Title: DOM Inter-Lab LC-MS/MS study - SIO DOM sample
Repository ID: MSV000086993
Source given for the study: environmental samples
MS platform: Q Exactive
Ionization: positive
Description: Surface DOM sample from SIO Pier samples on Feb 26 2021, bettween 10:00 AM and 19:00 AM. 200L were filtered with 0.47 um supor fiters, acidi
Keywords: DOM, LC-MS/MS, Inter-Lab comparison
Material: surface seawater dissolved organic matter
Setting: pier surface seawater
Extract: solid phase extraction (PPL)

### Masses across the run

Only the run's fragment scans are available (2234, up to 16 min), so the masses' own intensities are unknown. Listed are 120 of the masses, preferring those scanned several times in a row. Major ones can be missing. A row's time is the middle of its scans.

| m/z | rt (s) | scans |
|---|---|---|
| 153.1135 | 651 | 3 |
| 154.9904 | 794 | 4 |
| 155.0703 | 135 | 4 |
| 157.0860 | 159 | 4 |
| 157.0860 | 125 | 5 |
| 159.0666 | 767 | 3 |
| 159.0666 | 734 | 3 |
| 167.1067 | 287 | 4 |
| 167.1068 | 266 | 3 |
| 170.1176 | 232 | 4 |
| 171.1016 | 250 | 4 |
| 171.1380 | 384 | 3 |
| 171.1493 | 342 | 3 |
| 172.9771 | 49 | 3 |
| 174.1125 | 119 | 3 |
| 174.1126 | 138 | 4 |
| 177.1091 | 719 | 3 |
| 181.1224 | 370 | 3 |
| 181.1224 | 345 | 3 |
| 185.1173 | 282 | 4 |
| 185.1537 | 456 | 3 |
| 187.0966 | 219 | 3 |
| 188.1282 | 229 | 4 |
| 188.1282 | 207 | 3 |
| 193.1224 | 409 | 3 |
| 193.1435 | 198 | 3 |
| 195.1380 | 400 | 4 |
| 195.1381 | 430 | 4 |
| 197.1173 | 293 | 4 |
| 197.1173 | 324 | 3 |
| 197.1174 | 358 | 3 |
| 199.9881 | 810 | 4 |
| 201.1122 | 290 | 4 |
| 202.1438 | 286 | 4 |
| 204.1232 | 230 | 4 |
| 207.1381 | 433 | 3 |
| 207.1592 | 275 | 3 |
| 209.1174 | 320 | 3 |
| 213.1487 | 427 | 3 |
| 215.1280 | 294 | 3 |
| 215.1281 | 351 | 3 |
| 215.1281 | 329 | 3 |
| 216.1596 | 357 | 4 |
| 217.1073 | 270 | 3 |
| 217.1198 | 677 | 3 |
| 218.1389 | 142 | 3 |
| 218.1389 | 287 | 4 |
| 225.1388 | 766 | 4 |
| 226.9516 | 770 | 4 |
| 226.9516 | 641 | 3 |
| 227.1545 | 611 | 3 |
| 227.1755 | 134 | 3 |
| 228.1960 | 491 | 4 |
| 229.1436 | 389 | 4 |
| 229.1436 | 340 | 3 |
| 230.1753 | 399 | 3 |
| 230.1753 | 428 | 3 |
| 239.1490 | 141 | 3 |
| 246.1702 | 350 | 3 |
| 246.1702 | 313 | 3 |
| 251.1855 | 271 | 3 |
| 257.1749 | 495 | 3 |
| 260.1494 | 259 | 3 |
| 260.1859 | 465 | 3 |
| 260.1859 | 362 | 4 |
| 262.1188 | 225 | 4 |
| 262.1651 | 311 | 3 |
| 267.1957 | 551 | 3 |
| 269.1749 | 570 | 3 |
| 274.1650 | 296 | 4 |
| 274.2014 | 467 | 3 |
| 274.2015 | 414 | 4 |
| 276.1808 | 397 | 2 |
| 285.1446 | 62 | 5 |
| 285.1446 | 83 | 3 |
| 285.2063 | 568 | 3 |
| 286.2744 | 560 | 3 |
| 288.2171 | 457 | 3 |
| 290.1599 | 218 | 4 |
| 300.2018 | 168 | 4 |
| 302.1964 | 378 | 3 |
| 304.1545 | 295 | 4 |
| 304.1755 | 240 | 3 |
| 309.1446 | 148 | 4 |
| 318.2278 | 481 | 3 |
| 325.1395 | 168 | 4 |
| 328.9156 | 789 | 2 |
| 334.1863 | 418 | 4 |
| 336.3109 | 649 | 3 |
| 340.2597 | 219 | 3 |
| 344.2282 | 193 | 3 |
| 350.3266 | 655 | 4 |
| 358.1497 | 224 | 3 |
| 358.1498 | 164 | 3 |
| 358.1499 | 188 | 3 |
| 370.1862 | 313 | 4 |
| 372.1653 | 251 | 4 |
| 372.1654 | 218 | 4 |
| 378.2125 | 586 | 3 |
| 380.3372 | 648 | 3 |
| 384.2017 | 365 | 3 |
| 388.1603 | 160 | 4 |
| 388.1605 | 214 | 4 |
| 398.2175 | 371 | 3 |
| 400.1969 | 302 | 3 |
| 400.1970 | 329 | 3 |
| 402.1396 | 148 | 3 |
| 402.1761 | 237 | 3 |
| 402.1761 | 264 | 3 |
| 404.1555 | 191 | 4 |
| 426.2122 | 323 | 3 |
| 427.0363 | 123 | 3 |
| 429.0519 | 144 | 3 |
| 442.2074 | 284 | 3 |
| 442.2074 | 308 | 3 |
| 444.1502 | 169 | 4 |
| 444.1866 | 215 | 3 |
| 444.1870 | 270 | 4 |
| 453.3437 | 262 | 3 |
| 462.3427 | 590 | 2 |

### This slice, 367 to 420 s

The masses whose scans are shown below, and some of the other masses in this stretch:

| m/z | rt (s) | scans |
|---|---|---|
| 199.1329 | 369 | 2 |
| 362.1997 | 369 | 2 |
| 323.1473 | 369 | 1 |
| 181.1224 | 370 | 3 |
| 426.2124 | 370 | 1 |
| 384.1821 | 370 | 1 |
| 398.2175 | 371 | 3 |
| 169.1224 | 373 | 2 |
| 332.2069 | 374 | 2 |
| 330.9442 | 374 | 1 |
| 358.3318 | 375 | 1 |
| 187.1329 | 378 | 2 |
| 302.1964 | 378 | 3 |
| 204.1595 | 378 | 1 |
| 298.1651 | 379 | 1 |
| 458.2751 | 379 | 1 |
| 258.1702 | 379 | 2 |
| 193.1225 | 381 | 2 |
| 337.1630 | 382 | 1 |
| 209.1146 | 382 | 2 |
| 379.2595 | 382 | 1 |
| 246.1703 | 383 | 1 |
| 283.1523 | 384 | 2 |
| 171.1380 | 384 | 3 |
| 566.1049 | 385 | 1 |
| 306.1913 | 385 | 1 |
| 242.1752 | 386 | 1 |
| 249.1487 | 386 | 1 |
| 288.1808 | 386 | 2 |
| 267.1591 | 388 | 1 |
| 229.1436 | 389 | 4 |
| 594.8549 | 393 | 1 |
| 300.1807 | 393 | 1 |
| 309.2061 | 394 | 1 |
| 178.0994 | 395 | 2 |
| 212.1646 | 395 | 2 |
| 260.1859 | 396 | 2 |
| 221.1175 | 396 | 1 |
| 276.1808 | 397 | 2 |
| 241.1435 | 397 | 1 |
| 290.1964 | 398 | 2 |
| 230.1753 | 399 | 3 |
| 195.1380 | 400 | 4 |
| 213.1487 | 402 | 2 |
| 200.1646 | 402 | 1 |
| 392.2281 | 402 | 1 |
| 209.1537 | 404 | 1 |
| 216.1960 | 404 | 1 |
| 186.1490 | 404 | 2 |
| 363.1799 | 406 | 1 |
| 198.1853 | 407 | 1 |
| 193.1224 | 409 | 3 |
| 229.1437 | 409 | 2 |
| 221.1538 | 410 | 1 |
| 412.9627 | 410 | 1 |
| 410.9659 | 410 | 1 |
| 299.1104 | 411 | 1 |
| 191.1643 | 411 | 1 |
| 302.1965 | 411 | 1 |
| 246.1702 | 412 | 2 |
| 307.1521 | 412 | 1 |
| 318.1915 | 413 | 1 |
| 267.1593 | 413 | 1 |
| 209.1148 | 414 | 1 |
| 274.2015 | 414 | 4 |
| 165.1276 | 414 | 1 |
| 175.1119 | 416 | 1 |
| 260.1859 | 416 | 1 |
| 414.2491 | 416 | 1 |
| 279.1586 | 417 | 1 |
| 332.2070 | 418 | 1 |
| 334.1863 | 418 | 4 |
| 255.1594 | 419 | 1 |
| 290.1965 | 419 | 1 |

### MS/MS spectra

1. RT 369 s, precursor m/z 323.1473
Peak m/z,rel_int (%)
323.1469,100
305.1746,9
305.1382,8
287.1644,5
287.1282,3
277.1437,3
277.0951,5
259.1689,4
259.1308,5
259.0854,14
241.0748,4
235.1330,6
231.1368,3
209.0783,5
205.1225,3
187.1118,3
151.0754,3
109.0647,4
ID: C15H24NaO6+; most likely C15H24O6 as [M+Na]+. No structure assigned. Another ion of the same compound would help confirm this.
Annotated peaks:
  m/z 323.1469 C15H24NaO6+ (precursor)
  m/z 259.1308 C14H20NaO3+ (loss of CH2O2 + H2O)
  m/z 235.1330 C14H19O3+
  m/z 231.1368 C13H20NaO2+ (loss of C2H4O4)
  m/z 209.0783 C9H14NaO4+ (loss of C6H10O2)
  m/z 205.1225 C13H17O2+
  m/z 187.1118 C13H15O+
  m/z 151.0754 C9H11O2+ (loss of C6H13NaO4)
  m/z 109.0647 C7H9O+

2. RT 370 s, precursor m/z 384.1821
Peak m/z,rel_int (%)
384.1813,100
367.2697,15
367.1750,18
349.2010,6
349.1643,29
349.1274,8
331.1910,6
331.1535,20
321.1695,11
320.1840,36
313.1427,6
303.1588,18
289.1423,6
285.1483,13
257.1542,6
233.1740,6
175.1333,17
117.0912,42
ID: By mass alone: 117.0912 C6H13O2+. No formula scored well. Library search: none.

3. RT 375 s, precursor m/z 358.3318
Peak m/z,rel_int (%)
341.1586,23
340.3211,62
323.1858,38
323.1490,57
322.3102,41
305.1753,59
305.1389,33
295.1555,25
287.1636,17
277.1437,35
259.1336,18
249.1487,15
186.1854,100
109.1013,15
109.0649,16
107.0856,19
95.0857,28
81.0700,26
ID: Composition C21H44NO3+; not identified further.

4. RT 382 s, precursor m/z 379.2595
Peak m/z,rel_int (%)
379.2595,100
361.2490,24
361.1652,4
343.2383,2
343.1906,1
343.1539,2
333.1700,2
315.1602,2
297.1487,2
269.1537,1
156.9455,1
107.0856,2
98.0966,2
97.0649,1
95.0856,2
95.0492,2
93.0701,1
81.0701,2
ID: Ion formula probably C21H35N2O4+.
Annotated peaks:
  m/z 379.2595 C21H35N2O4+ (precursor)
  m/z 361.2490 C21H33N2O3+ (loss of H2O)
  m/z 343.2383 C21H31N2O2+ (loss of 2 H2O)
  m/z 269.1537 C18H21O2+
  m/z 107.0856 C8H11+
  m/z 98.0966 C6H12N+
  m/z 97.0649 C6H9O+
  m/z 95.0856 C7H11+
  m/z 95.0492 C6H7O+
  m/z 93.0701 C7H9+
  m/z 81.0701 C6H9+

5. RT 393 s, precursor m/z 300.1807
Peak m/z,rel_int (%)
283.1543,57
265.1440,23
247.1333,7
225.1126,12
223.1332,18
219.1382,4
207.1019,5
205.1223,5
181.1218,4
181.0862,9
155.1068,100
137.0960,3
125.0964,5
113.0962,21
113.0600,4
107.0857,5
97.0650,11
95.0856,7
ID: C15H26NO5+; most likely C15H22O5 as [M+NH4]+. No structure assigned.
Annotated peaks:
  m/z 283.1543 C15H23O5+ (loss of NH3)
  m/z 265.1440 C15H21O4+ (loss of H2O + NH3)
  m/z 247.1333 C15H19O3+ (loss of 2 H2O + NH3)
  m/z 225.1126 C12H17O4+ (loss of C3H9NO)
  m/z 223.1332 C13H19O3+ (loss of C2H7NO2)
  m/z 219.1382 C14H19O2+
  m/z 207.1019 C12H15O3+
  m/z 205.1223 C13H17O2+
  m/z 181.0862 C10H13O3+ (loss of C5H13NO2)
  m/z 155.1068 C9H15O2+ (loss of C6H11NO3)
  m/z 125.0964 C8H13O+ (loss of C7H13NO4)
  m/z 113.0962 C7H13O+ (loss of C8H13NO4)
  m/z 113.0600 C6H9O2+ (loss of C9H17NO3)
  m/z 107.0857 C8H11+ (loss of C7H15NO5)
  m/z 97.0650 C6H9O+
  m/z 95.0856 C7H11+

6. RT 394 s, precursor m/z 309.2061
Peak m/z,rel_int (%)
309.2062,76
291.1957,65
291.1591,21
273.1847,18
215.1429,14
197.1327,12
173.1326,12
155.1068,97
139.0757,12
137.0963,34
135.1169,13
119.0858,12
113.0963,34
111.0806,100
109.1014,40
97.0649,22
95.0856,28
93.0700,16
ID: Composition C18H29O4+; not identified further.
Annotated peaks:
  m/z 309.2062 C18H29O4+ (precursor)
  m/z 291.1957 C18H27O3+ (loss of H2O)
  m/z 273.1847 C18H25O2+ (loss of 2 H2O)
  m/z 215.1429 C15H19O+
  m/z 197.1327 C15H17+
  m/z 173.1326 C13H17+ (loss of C5H12O4)
  m/z 155.1068 C9H15O2+ (loss of C9H14O2)
  m/z 139.0757 C8H11O2+ (loss of C10H18O2)
  m/z 137.0963 C9H13O+ (loss of C9H16O3)
  m/z 135.1169 C10H15+ (loss of C8H14O4)
  m/z 119.0858 C9H11+ (loss of C9H18O4)
  m/z 113.0963 C7H13O+ (loss of C11H16O3)
  m/z 111.0806 C7H11O+ (loss of C11H18O3)
  m/z 109.1014 C8H13+
  m/z 97.0649 C6H9O+
  m/z 95.0856 C7H11+
  m/z 93.0700 C7H9+

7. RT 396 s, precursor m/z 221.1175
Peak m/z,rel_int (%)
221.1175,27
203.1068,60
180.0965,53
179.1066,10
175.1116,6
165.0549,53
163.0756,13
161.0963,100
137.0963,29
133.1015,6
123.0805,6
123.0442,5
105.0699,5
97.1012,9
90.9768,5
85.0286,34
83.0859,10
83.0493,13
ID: Composition C13H17O3+; not identified further.
Annotated peaks:
  m/z 221.1175 C13H17O3+ (precursor)
  m/z 203.1068 C13H15O2+ (loss of H2O)
  m/z 179.1066 C11H15O2+ (loss of C2H2O)
  m/z 175.1116 C12H15O+ (loss of CH2O2)
  m/z 165.0549 C9H9O3+ (loss of C4H8)
  m/z 163.0756 C10H11O2+ (loss of C3H6O)
  m/z 161.0963 C11H13O+ (loss of C2H4O2)
  m/z 137.0963 C9H13O+ (loss of C4H4O2)
  m/z 133.1015 C10H13+ (loss of C3H4O3)
  m/z 123.0805 C8H11O+ (loss of C5H6O2)
  m/z 123.0442 C7H7O2+ (loss of C6H10O)
  m/z 105.0699 C8H9+ (loss of C5H8O3)
  m/z 97.1012 C7H13+ (loss of C6H4O3)
  m/z 85.0286 C4H5O2+ (loss of C9H12O)
  m/z 83.0859 C6H11+ (loss of C7H6O3)
  m/z 83.0493 C5H7O+ (loss of C8H10O2)

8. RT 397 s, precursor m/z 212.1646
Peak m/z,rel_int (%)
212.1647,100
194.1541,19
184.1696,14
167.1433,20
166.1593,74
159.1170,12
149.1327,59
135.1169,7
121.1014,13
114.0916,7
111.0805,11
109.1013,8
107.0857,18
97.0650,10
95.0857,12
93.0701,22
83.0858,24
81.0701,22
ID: Composition C12H22NO2+; not identified further.
Annotated peaks:
  m/z 212.1647 C12H22NO2+ (precursor)
  m/z 194.1541 C12H20NO+ (loss of H2O)
  m/z 184.1696 C11H22NO+ (loss of CO)
  m/z 167.1433 C11H19O+ (loss of CH3NO)
  m/z 166.1593 C11H20N+ (loss of CH2O2)
  m/z 159.1170 C12H15+ (loss of 2 H2O + NH3)
  m/z 149.1327 C11H17+ (loss of CH5NO2)
  m/z 135.1169 C10H15+ (loss of C2H7NO2)
  m/z 121.1014 C9H13+ (loss of C3H9NO2)
  m/z 114.0916 C6H12NO+ (loss of C6H10O)
  m/z 111.0805 C7H11O+ (loss of C5H11NO)
  m/z 109.1013 C8H13+ (loss of C4H9NO2)
  m/z 107.0857 C8H11+ (loss of C4H11NO2)
  m/z 97.0650 C6H9O+ (loss of C6H13NO)
  m/z 95.0857 C7H11+ (loss of C5H11NO2)
  m/z 93.0701 C7H9+ (loss of C5H13NO2)
  m/z 83.0858 C6H11+ (loss of C6H11NO2)
  m/z 81.0701 C6H9+ (loss of C6H13NO2)

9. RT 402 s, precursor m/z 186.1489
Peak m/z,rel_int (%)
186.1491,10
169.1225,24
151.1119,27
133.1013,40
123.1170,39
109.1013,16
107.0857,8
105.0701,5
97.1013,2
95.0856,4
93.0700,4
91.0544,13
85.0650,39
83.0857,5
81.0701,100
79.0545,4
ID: Composition C10H20NO2+; not identified further.
Annotated peaks:
  m/z 186.1491 C10H20NO2+ (precursor)
  m/z 169.1225 C10H17O2+ (loss of NH3)
  m/z 151.1119 C10H15O+ (loss of H2O + NH3)
  m/z 133.1013 C10H13+ (loss of 2 H2O + NH3)
  m/z 123.1170 C9H15+ (loss of CH5NO2)
  m/z 109.1013 C8H13+ (loss of C2H7NO2)
  m/z 107.0857 C8H11+
  m/z 105.0701 C8H9+
  m/z 91.0544 C7H7+
  m/z 85.0650 C5H9O+ (loss of C5H11NO)
  m/z 83.0857 C6H11+ (loss of C4H9NO2)
  m/z 81.0701 C6H9+ (loss of C4H11NO2)

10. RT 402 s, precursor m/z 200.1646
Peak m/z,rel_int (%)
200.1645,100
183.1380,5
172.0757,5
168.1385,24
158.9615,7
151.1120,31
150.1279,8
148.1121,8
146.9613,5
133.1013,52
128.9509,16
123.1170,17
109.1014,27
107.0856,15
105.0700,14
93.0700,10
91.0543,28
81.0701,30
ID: Composition C11H22NO2+; not identified further.
Annotated peaks:
  m/z 200.1645 C11H22NO2+ (precursor)
  m/z 183.1380 C11H19O2+ (loss of NH3)
  m/z 168.1385 C10H18NO+ (loss of CH4O)
  m/z 151.1120 C10H15O+
  m/z 150.1279 C10H16N+
  m/z 148.1121 C10H14N+
  m/z 133.1013 C10H13+
  m/z 123.1170 C9H15+ (loss of C2H7NO2)
  m/z 109.1014 C8H13+ (loss of C3H9NO2)
  m/z 107.0856 C8H11+
  m/z 105.0700 C8H9+
  m/z 93.0700 C7H9+
  m/z 91.0543 C7H7+
  m/z 81.0701 C6H9+ (loss of C5H13NO2)

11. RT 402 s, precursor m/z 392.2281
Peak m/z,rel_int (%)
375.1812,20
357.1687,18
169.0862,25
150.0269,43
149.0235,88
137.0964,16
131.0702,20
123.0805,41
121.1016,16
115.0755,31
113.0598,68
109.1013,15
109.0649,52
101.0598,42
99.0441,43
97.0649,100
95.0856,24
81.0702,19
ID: C18H34NO8+; most likely C18H30O8 as [M+NH4]+. No structure assigned.
Structure candidates for C18H30O8 [M+NH4]+, most likely first:
  CC(OCC1CO1)C(OCC1CO1)C(OCC1CO1)C(C)OCC1CO1 7%
  C(OCC(COCC1CO1)C(COCC1CO1)COCC1CO1)C1CO1 4%
  other 89%
Annotated peaks:
  m/z 169.0862 C9H13O3+
  m/z 149.0235 C8H5O3+
  m/z 137.0964 C9H13O+
  m/z 131.0702 C6H11O3+
  m/z 123.0805 C8H11O+
  m/z 121.1016 C9H13+
  m/z 115.0755 C6H11O2+
  m/z 113.0598 C6H9O2+
  m/z 109.1013 C8H13+
  m/z 109.0649 C7H9O+
  m/z 101.0598 C5H9O2+
  m/z 99.0441 C5H7O2+
  m/z 97.0649 C6H9O+
  m/z 95.0856 C7H11+
  m/z 81.0702 C6H9+

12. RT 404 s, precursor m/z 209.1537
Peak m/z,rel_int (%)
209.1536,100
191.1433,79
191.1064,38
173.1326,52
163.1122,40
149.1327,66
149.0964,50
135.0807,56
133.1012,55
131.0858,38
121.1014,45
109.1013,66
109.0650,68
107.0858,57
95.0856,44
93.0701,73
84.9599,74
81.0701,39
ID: Composition C13H21O2+; not identified further.
Annotated peaks:
  m/z 209.1536 C13H21O2+ (precursor)
  m/z 191.1433 C13H19O+ (loss of H2O)
  m/z 173.1326 C13H17+ (loss of 2 H2O)
  m/z 163.1122 C11H15O+ (loss of C2H6O)
  m/z 149.1327 C11H17+ (loss of C2H4O2)
  m/z 149.0964 C10H13O+ (loss of C3H8O)
  m/z 135.0807 C9H11O+ (loss of C4H10O)
  m/z 133.1012 C10H13+ (loss of C3H8O2)
  m/z 131.0858 C10H11+
  m/z 121.1014 C9H13+ (loss of C4H8O2)
  m/z 109.1013 C8H13+ (loss of C5H8O2)
  m/z 109.0650 C7H9O+ (loss of C6H12O)
  m/z 107.0858 C8H11+ (loss of C5H10O2)
  m/z 95.0856 C7H11+ (loss of C6H10O2)
  m/z 93.0701 C7H9+ (loss of C6H12O2)
  m/z 81.0701 C6H9+ (loss of C7H12O2)

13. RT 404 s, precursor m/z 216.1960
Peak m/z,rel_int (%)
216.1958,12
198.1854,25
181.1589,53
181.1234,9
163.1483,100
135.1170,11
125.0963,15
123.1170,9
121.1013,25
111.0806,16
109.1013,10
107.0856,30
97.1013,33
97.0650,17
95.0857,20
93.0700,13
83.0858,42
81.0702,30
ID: Composition C12H26NO2+; not identified further.
Annotated peaks:
  m/z 216.1958 C12H26NO2+ (precursor)
  m/z 198.1854 C12H24NO+ (loss of H2O)
  m/z 181.1589 C12H21O+ (loss of H2O + NH3)
  m/z 163.1483 C12H19+ (loss of 2 H2O + NH3)
  m/z 135.1170 C10H15+
  m/z 123.1170 C9H15+
  m/z 121.1013 C9H13+
  m/z 111.0806 C7H11O+
  m/z 109.1013 C8H13+
  m/z 107.0856 C8H11+
  m/z 97.1013 C7H13+ (loss of C5H13NO2)
  m/z 97.0650 C6H9O+
  m/z 95.0857 C7H11+
  m/z 93.0700 C7H9+
  m/z 83.0858 C6H11+ (loss of C6H15NO2)
  m/z 81.0702 C6H9+

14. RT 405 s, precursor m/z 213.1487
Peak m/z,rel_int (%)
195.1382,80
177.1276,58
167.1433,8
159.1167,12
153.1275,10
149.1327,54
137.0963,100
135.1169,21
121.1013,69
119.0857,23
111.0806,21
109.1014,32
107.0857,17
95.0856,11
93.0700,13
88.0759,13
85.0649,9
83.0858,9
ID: C12H21O3+; most likely C12H20O3 as [M+H]+. No structure assigned.
Annotated peaks:
  m/z 195.1382 C12H19O2+ (loss of H2O)
  m/z 177.1276 C12H17O+ (loss of 2 H2O)
  m/z 167.1433 C11H19O+ (loss of CH2O2)
  m/z 159.1167 C12H15+ (loss of 3 H2O)
  m/z 153.1275 C10H17O+ (loss of C2H4O2)
  m/z 149.1327 C11H17+ (loss of CH2O2 + H2O)
  m/z 137.0963 C9H13O+ (loss of C3H8O2)
  m/z 135.1169 C10H15+ (loss of C2H6O3)
  m/z 121.1013 C9H13+ (loss of C3H8O3)
  m/z 119.0857 C9H11+
  m/z 111.0806 C7H11O+ (loss of C5H10O2)
  m/z 109.1014 C8H13+ (loss of C4H8O3)
  m/z 107.0857 C8H11+ (loss of C4H10O3)
  m/z 95.0856 C7H11+ (loss of C5H10O3)
  m/z 93.0700 C7H9+ (loss of C5H12O3)
  m/z 85.0649 C5H9O+ (loss of C7H12O2)
  m/z 83.0858 C6H11+ (loss of C6H10O3)

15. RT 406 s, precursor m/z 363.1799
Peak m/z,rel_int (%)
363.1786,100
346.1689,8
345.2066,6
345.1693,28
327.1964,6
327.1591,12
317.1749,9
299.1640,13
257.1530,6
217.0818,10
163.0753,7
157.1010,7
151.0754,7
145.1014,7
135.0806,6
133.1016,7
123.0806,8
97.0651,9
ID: C20H27O6+; most likely C20H26O6 as [M+H]+. No structure assigned.
Annotated peaks:
  m/z 363.1786 C20H27O6+ (precursor)
  m/z 345.1693 C20H25O5+ (loss of H2O)
  m/z 327.1591 C20H23O4+ (loss of 2 H2O)
  m/z 317.1749 C19H25O4+ (loss of CH2O2)
  m/z 299.1640 C19H23O3+ (loss of CH2O2 + H2O)
  m/z 257.1530 C17H21O2+ (loss of C3H6O4)
  m/z 163.0753 C10H11O2+
  m/z 157.1010 C12H13+
  m/z 151.0754 C9H11O2+
  m/z 145.1014 C11H13+
  m/z 135.0806 C9H11O+
  m/z 133.1016 C10H13+
  m/z 123.0806 C8H11O+
  m/z 97.0651 C6H9O+

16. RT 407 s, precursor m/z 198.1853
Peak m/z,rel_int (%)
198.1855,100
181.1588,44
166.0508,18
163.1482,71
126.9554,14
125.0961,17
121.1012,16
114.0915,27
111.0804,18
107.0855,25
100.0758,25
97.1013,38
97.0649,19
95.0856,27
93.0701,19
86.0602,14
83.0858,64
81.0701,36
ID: Composition C12H24NO+; not identified further.
Annotated peaks:
  m/z 198.1855 C12H24NO+ (precursor)
  m/z 181.1588 C12H21O+ (loss of NH3)
  m/z 163.1482 C12H19+ (loss of H2O + NH3)
  m/z 125.0961 C8H13O+ (loss of C4H11N)
  m/z 121.1012 C9H13+
  m/z 114.0915 C6H12NO+ (loss of C6H12)
  m/z 111.0804 C7H11O+ (loss of C5H13N)
  m/z 107.0855 C8H11+
  m/z 100.0758 C5H10NO+ (loss of C7H14)
  m/z 97.1013 C7H13+ (loss of C5H11NO)
  m/z 97.0649 C6H9O+ (loss of C6H15N)
  m/z 95.0856 C7H11+ (loss of C5H13NO)
  m/z 93.0701 C7H9+
  m/z 86.0602 C4H8NO+ (loss of C8H16)
  m/z 83.0858 C6H11+ (loss of C6H13NO)
  m/z 81.0701 C6H9+ (loss of C6H15NO)

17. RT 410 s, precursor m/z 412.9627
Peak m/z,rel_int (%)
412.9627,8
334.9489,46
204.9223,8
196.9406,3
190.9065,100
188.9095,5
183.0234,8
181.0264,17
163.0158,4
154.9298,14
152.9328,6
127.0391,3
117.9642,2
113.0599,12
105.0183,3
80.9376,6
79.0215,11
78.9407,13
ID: Likely inorganic or metal-containing ion.

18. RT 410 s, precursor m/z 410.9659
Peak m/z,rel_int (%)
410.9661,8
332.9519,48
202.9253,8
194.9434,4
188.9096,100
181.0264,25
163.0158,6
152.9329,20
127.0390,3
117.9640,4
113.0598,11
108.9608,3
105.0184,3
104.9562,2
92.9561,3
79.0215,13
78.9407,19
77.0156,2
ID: Likely inorganic or metal-containing ion.

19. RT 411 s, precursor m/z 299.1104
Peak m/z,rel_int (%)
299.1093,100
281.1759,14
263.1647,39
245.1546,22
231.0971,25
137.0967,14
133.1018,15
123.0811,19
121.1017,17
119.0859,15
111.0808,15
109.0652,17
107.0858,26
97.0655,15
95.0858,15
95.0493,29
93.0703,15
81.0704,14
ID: Ion formula probably C12H20NaO7+. The call may need more than this one scan.
Structure candidates for C12H20O7 [M+Na]+, most likely first:
  Triethyl citrate, CCOC(=O)CC(O)(CC(=O)OCC)C(=O)OCC 22%
  other 78%
Annotated peaks:
  m/z 299.1093 C12H20NaO7+ (precursor)
  m/z 137.0967 C9H13O+ (loss of C3H7NaO6)
  m/z 133.1018 C10H13+
  m/z 123.0811 C8H11O+ (loss of C4H9NaO6)
  m/z 121.1017 C9H13+ (loss of C3H7NaO7)
  m/z 119.0859 C9H11+
  m/z 111.0808 C7H11O+ (loss of C5H9NaO6)
  m/z 109.0652 C7H9O+ (loss of C5H11NaO6)
  m/z 107.0858 C8H11+ (loss of C4H9NaO7)
  m/z 97.0655 C6H9O+
  m/z 95.0858 C7H11+
  m/z 95.0493 C6H7O+
  m/z 93.0703 C7H9+
  m/z 81.0704 C6H9+

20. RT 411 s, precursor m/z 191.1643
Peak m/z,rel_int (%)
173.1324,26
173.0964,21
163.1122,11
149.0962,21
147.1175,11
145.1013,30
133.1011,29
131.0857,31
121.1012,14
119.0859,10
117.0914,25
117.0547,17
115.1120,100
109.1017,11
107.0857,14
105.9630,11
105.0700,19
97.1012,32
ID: Ion formula probably C10H23O3+.

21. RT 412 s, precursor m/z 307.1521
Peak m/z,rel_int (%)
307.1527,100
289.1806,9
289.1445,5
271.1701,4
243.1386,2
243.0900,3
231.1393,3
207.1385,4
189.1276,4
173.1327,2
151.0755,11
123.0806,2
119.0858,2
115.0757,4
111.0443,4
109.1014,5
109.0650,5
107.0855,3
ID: C15H24NaO5+; most likely C15H24O5 as [M+Na]+. No structure assigned. Another ion of the same compound would help confirm this.
Annotated peaks:
  m/z 307.1527 C15H24NaO5+ (precursor)
  m/z 207.1385 C13H19O2+ (loss of C2H5NaO3)
  m/z 189.1276 C13H17O+
  m/z 173.1327 C13H17+
  m/z 151.0755 C9H11O2+ (loss of C6H13NaO3)
  m/z 123.0806 C8H11O+ (loss of C7H13NaO4)
  m/z 119.0858 C9H11+ (loss of C6H13NaO5)
  m/z 115.0757 C6H11O2+ (loss of C9H13NaO3)
  m/z 111.0443 C6H7O2+ (loss of C9H17NaO3)
  m/z 109.1014 C8H13+ (loss of C7H11NaO5)
  m/z 109.0650 C7H9O+ (loss of C8H15NaO4)
  m/z 107.0855 C8H11+

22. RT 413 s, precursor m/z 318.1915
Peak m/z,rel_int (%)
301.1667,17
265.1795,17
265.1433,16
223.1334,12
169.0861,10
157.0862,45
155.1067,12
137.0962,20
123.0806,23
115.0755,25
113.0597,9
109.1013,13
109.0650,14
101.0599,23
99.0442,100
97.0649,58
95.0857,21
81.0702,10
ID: C15H28NO6+; most likely C15H24O6 as [M+NH4]+. No structure assigned.
Annotated peaks:
  m/z 265.1433 C15H21O4+ (loss of 2 H2O + NH3)
  m/z 223.1334 C13H19O3+
  m/z 169.0861 C9H13O3+ (loss of C6H15NO3)
  m/z 157.0862 C8H13O3+ (loss of C7H15NO3)
  m/z 155.1067 C9H15O2+ (loss of C6H13NO4)
  m/z 137.0962 C9H13O+ (loss of C6H15NO5)
  m/z 123.0806 C8H11O+ (loss of C7H17NO5)
  m/z 115.0755 C6H11O2+
  m/z 113.0597 C6H9O2+
  m/z 109.1013 C8H13+
  m/z 109.0650 C7H9O+
  m/z 101.0599 C5H9O2+
  m/z 99.0442 C5H7O2+
  m/z 97.0649 C6H9O+
  m/z 95.0857 C7H11+
  m/z 81.0702 C6H9+

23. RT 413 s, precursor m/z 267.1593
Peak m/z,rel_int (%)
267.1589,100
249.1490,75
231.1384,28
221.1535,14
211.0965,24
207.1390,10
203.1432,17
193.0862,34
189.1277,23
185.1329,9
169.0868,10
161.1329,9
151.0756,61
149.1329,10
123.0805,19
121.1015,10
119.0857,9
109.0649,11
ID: Composition C15H23O4+; not identified further.
Annotated peaks:
  m/z 267.1589 C15H23O4+ (precursor)
  m/z 249.1490 C15H21O3+ (loss of H2O)
  m/z 231.1384 C15H19O2+ (loss of 2 H2O)
  m/z 221.1535 C14H21O2+ (loss of CH2O2)
  m/z 211.0965 C11H15O4+ (loss of C4H8)
  m/z 207.1390 C13H19O2+ (loss of C2H4O2)
  m/z 203.1432 C14H19O+ (loss of CH2O2 + H2O)
  m/z 193.0862 C11H13O3+ (loss of C4H10O)
  m/z 189.1277 C13H17O+ (loss of C2H6O3)
  m/z 185.1329 C14H17+
  m/z 169.0868 C9H13O3+ (loss of C6H10O)
  m/z 161.1329 C12H17+ (loss of C3H6O4)
  m/z 151.0756 C9H11O2+ (loss of C6H12O2)
  m/z 149.1329 C11H17+ (loss of C4H6O4)
  m/z 123.0805 C8H11O+ (loss of C7H12O3)
  m/z 121.1015 C9H13+ (loss of C6H10O4)
  m/z 119.0857 C9H11+ (loss of C6H12O4)
  m/z 109.0649 C7H9O+ (loss of C8H14O3)

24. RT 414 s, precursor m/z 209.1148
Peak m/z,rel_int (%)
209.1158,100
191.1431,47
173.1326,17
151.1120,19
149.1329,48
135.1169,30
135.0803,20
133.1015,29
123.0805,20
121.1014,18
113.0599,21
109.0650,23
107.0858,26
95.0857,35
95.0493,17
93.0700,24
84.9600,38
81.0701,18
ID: Ion formula probably C10H18NaO3+. This scan alone may not settle the call.
Annotated peaks:
  m/z 209.1158 C10H18NaO3+ (precursor)
  m/z 151.1120 C10H15O+
  m/z 135.1169 C10H15+
  m/z 135.0803 C9H11O+
  m/z 133.1015 C10H13+
  m/z 123.0805 C8H11O+
  m/z 121.1014 C9H13+
  m/z 113.0599 C6H9O2+ (loss of C4H9NaO)
  m/z 109.0650 C7H9O+
  m/z 107.0858 C8H11+
  m/z 95.0857 C7H11+ (loss of C3H7NaO3)
  m/z 95.0493 C6H7O+
  m/z 93.0700 C7H9+
  m/z 81.0701 C6H9+ (loss of C4H9NaO3)

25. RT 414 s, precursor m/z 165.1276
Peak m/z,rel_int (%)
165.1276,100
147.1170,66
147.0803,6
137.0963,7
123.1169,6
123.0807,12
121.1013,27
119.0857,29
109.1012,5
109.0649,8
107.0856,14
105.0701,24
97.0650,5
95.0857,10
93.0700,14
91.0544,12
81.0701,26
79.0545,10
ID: Composition C11H17O+; not identified further.
Annotated peaks:
  m/z 165.1276 C11H17O+ (precursor)
  m/z 147.1170 C11H15+ (loss of H2O)
  m/z 137.0963 C9H13O+ (loss of C2H4)
  m/z 123.1169 C9H15+ (loss of C2H2O)
  m/z 123.0807 C8H11O+ (loss of C3H6)
  m/z 121.1013 C9H13+ (loss of C2H4O)
  m/z 119.0857 C9H11+ (loss of C2H6O)
  m/z 109.1012 C8H13+ (loss of C3H4O)
  m/z 109.0649 C7H9O+ (loss of C4H8)
  m/z 107.0856 C8H11+ (loss of C3H6O)
  m/z 105.0701 C8H9+ (loss of C3H8O)
  m/z 97.0650 C6H9O+ (loss of C5H8)
  m/z 95.0857 C7H11+ (loss of C4H6O)
  m/z 93.0700 C7H9+ (loss of C4H8O)
  m/z 91.0544 C7H7+ (loss of C4H10O)
  m/z 81.0701 C6H9+ (loss of C5H8O)
  m/z 79.0545 C6H7+ (loss of C5H10O)

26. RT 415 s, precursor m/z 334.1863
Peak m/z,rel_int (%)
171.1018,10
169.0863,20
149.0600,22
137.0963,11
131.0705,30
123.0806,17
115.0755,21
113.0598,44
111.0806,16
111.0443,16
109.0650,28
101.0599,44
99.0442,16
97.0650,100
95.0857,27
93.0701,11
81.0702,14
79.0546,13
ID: C15H28NO7+; most likely C15H24O7 as [M+NH4]+. No structure assigned.
Structure candidates for C15H24O7 [M+NH4]+, most likely first:
  CC1(C)OCC(C2OC(C)(C)OC2C2OC(C)(C)OC2=O)O1 11%
  other 89%
Annotated peaks:
  m/z 171.1018 C9H15O3+ (loss of C6H13NO4)
  m/z 169.0863 C9H13O3+ (loss of C6H15NO4)
  m/z 149.0600 C9H9O2+
  m/z 137.0963 C9H13O+ (loss of C6H15NO6)
  m/z 131.0705 C6H11O3+
  m/z 123.0806 C8H11O+
  m/z 115.0755 C6H11O2+
  m/z 113.0598 C6H9O2+
  m/z 111.0806 C7H11O+
  m/z 111.0443 C6H7O2+
  m/z 109.0650 C7H9O+
  m/z 101.0599 C5H9O2+
  m/z 99.0442 C5H7O2+
  m/z 97.0650 C6H9O+
  m/z 95.0857 C7H11+
  m/z 93.0701 C7H9+
  m/z 81.0702 C6H9+
  m/z 79.0546 C6H7+

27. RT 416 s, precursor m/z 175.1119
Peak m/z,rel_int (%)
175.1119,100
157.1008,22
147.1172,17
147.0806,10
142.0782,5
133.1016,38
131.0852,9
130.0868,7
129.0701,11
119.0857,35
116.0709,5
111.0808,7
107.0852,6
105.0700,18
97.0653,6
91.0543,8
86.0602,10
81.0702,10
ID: Composition C12H15O+; not identified further. Possibly formed in the source.
Annotated peaks:
  m/z 175.1119 C12H15O+ (precursor)
  m/z 157.1008 C12H13+ (loss of H2O)
  m/z 147.1172 C11H15+ (loss of CO)
  m/z 147.0806 C10H11O+ (loss of C2H4)
  m/z 142.0782 C11H10+•
  m/z 133.1016 C10H13+ (loss of C2H2O)
  m/z 131.0852 C10H11+ (loss of C2H4O)
  m/z 129.0701 C10H9+ (loss of C2H6O)
  m/z 119.0857 C9H11+ (loss of C3H4O)
  m/z 111.0808 C7H11O+ (loss of C5H4)
  m/z 107.0852 C8H11+ (loss of C4H4O)
  m/z 105.0700 C8H9+ (loss of C4H6O)
  m/z 97.0653 C6H9O+ (loss of C6H6)
  m/z 91.0543 C7H7+ (loss of C5H8O)
  m/z 81.0702 C6H9+ (loss of C6H6O)

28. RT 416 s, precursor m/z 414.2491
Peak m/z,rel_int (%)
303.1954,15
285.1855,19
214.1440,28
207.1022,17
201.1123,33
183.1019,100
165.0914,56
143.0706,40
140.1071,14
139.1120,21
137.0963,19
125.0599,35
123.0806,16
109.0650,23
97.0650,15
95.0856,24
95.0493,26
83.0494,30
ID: C21H36NO7+; most likely C21H35NO7 as [M+H]+. No structure assigned.
Annotated peaks:
  m/z 303.1954 C19H27O3+
  m/z 285.1855 C19H25O2+
  m/z 214.1440 C11H20NO3+
  m/z 207.1022 C12H15O3+
  m/z 201.1123 C10H17O4+
  m/z 183.1019 C10H15O3+
  m/z 165.0914 C10H13O2+
  m/z 143.0706 C7H11O3+
  m/z 140.1071 C8H14NO+
  m/z 139.1120 C9H15O+
  m/z 137.0963 C9H13O+
  m/z 125.0599 C7H9O2+
  m/z 123.0806 C8H11O+
  m/z 109.0650 C7H9O+
  m/z 97.0650 C6H9O+
  m/z 95.0856 C7H11+
  m/z 95.0493 C6H7O+
  m/z 83.0494 C5H7O+

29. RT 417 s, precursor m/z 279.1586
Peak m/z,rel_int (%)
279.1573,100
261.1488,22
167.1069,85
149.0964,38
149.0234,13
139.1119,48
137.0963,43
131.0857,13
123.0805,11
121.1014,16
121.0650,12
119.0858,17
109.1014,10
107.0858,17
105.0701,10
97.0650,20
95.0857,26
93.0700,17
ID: Neutral losses: H2O to 261.1488. Formula candidates: C16H23O4+, score 0.89. Assuming C16H23O4+: fragments: 261.1488 C16H21O3+, 167.1069 C10H15O2+, 149.0964 C10H13O+, 149.0234 C8H5O3+, 139.1119 C9H15O+, 137.0963 C9H13O+, 131.0857 C10H11+, 123.0805 C8H11O+, 121.1014 C9H13+, 121.0650 C8H9O+, 119.0858 C9H11+, 109.1014 C8H13+, 107.0858 C8H11+, 105.0701 C8H9+, 97.0650 C6H9O+, 95.0857 C7H11+, 93.0700 C7H9+. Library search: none. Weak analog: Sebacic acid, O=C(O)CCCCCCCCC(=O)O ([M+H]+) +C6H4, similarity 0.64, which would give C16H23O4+.

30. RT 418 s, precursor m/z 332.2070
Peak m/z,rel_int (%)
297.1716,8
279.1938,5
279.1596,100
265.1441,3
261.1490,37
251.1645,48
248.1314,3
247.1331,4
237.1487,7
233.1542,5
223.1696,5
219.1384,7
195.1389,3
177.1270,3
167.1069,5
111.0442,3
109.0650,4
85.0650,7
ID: C16H30NO6+; most likely C16H26O6 as [M+NH4]+. No structure assigned.
Annotated peaks:
  m/z 279.1596 C16H23O4+ (loss of 2 H2O + NH3)
  m/z 261.1490 C16H21O3+
  m/z 251.1645 C15H23O3+
  m/z 237.1487 C14H21O3+
  m/z 233.1542 C15H21O2+
  m/z 223.1696 C14H23O2+ (loss of C2H7NO4)
  m/z 219.1384 C14H19O2+
  m/z 167.1069 C10H15O2+ (loss of C6H15NO4)
  m/z 85.0650 C5H9O+

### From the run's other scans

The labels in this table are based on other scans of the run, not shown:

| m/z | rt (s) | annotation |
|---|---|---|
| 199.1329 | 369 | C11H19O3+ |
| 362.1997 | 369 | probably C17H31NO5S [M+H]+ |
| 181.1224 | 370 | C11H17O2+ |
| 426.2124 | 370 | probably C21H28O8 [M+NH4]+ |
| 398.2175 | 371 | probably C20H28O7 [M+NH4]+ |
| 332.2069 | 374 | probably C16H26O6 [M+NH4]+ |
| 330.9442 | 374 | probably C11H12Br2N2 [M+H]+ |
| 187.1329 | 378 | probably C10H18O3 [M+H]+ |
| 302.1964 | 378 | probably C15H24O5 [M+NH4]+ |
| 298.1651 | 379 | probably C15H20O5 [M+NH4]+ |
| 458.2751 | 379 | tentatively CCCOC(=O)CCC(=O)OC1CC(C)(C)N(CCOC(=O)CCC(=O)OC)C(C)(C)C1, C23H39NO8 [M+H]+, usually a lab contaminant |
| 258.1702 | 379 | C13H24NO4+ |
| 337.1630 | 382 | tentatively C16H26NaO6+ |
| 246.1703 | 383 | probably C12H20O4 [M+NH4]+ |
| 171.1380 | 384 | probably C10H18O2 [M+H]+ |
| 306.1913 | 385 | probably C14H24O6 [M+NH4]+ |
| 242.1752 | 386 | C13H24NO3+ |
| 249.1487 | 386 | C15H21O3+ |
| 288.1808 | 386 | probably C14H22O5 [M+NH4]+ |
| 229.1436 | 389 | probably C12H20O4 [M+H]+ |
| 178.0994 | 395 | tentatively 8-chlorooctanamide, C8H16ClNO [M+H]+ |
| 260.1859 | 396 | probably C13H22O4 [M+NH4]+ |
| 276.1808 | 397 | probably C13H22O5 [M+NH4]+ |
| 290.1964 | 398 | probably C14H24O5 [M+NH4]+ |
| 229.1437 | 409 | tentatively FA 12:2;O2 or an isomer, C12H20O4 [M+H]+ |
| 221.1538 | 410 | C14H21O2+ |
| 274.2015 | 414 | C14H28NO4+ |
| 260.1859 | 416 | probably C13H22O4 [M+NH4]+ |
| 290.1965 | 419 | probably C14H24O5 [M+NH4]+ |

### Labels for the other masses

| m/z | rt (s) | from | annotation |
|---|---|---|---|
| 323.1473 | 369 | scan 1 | probably C15H24O6 [M+Na]+ |
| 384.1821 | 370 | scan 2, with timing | probably [M+Na]+ of the molecule that gives 362.1997 (C17H31NO5S) |
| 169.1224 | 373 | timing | probably [M+H-H2O]+ of the molecule that gives 187.1329 (C10H18O3) |
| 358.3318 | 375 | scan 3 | probably C21H44NO3+ |
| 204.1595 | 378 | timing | probably [M+NH4]+ of the molecule that gives 187.1329 (C10H18O3) |
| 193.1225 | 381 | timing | probably [M+H-2H2O]+ of the molecule that gives 246.1703 (C12H20O4) |
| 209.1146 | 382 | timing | probably [M+Na]+ of the molecule that gives 187.1329 (C10H18O3) |
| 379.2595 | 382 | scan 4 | tentatively C21H35N2O4+ |
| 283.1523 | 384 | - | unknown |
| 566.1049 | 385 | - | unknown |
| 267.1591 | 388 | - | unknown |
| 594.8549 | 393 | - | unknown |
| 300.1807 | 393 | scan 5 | probably C15H22O5 [M+NH4]+ |
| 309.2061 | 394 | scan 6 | C18H29O4+ |
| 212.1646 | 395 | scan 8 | C12H22NO2+ |
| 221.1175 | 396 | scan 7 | C13H17O3+ |
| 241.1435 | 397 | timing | probably [M+H-H2O]+ of the molecule that gives 276.1808 (C13H22O5) |
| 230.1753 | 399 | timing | probably [M+NH4]+ of the molecule that gives 213.1487 (C12H20O3) |
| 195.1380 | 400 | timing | probably [M+H-H2O]+ of the molecule that gives 213.1487 (C12H20O3) |
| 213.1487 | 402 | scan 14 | probably C12H20O3 [M+H]+ |
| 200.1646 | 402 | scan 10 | C11H22NO2+ |
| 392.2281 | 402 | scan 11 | probably C18H30O8 [M+NH4]+ |
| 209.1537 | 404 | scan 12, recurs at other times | C13H21O2+ (perhaps background, or a peak's tail) |
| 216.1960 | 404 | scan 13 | C12H26NO2+ |
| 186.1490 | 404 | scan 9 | C10H20NO2+ |
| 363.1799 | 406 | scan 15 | probably C20H26O6 [M+H]+ |
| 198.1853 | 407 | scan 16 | C12H24NO+ |
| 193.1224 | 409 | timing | probably [M+H-2H2O]+ of the molecule that gives 229.1437 (tentatively FA 12:2;O2 or an isomer) |
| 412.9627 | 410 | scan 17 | probably an inorganic or metal-containing ion |
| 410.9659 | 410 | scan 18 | probably an inorganic or metal-containing ion |
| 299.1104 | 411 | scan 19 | tentatively C12H20NaO7+ |
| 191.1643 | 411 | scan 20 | tentatively C10H23O3+ |
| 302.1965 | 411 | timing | probably [M+NH4]+ of the molecule that gives 307.1521 (C15H24O5) |
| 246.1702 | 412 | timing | probably [M+NH4]+ of the molecule that gives 229.1437 (tentatively FA 12:2;O2 or an isomer) |
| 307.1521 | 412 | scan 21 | probably C15H24O5 [M+Na]+ |
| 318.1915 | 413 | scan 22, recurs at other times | probably C15H24O6 [M+NH4]+ (perhaps background, or a peak's tail) |
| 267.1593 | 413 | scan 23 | C15H23O4+ |
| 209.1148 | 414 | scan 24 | tentatively C10H18NaO3+ |
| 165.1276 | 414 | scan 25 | C11H17O+ |
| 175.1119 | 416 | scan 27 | C12H15O+ |
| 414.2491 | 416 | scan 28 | probably C21H35NO7 [M+H]+ |
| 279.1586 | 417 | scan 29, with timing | probably [M+H-2H2O]+ of the molecule that gives 332.2070 (C16H26O6) |
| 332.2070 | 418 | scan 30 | probably C16H26O6 [M+NH4]+ |
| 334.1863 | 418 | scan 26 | probably C15H24O7 [M+NH4]+ |
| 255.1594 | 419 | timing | probably [M+H-H2O]+ of the molecule that gives 290.1965 (C14H24O5) |

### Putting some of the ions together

- At 369 s, 2 masses probably come from one molecule, C17H31NO5S: 362.1997 [M+H]+ and 384.1821 [M+Na]+.
- At 378 s, 4 masses probably come from one molecule, C10H18O3: 187.1329 [M+H]+, 209.1146 [M+Na]+, 204.1595 [M+NH4]+ and 169.1224 [M+H-H2O]+.
- At 383 s, 2 masses probably come from one molecule, C12H20O4: 246.1703 [M+NH4]+ and 193.1225 [M+H-2H2O]+.
- At 397 s, 2 masses probably come from one molecule, C13H22O5: 276.1808 [M+NH4]+ and 241.1435 [M+H-H2O]+.
- At 402 s, 3 masses probably come from one molecule, C12H20O3: 213.1487 [M+H]+, 230.1753 [M+NH4]+ and 195.1380 [M+H-H2O]+.
- At 409 s, 3 masses probably come from one molecule, tentatively FA 12:2;O2 or an isomer (C12H20O4): 229.1437 [M+H]+, 246.1702 [M+NH4]+ and 193.1224 [M+H-2H2O]+.
- At 412 s, 2 masses probably come from one molecule, C15H24O5: 307.1521 [M+Na]+ and 302.1965 [M+NH4]+.
- At 418 s, 2 masses probably come from one molecule, C16H26O6: 332.2070 [M+NH4]+ and 279.1586 [M+H-2H2O]+.
- At 419 s, 2 masses probably come from one molecule, C14H24O5: 290.1965 [M+NH4]+ and 255.1594 [M+H-H2O]+.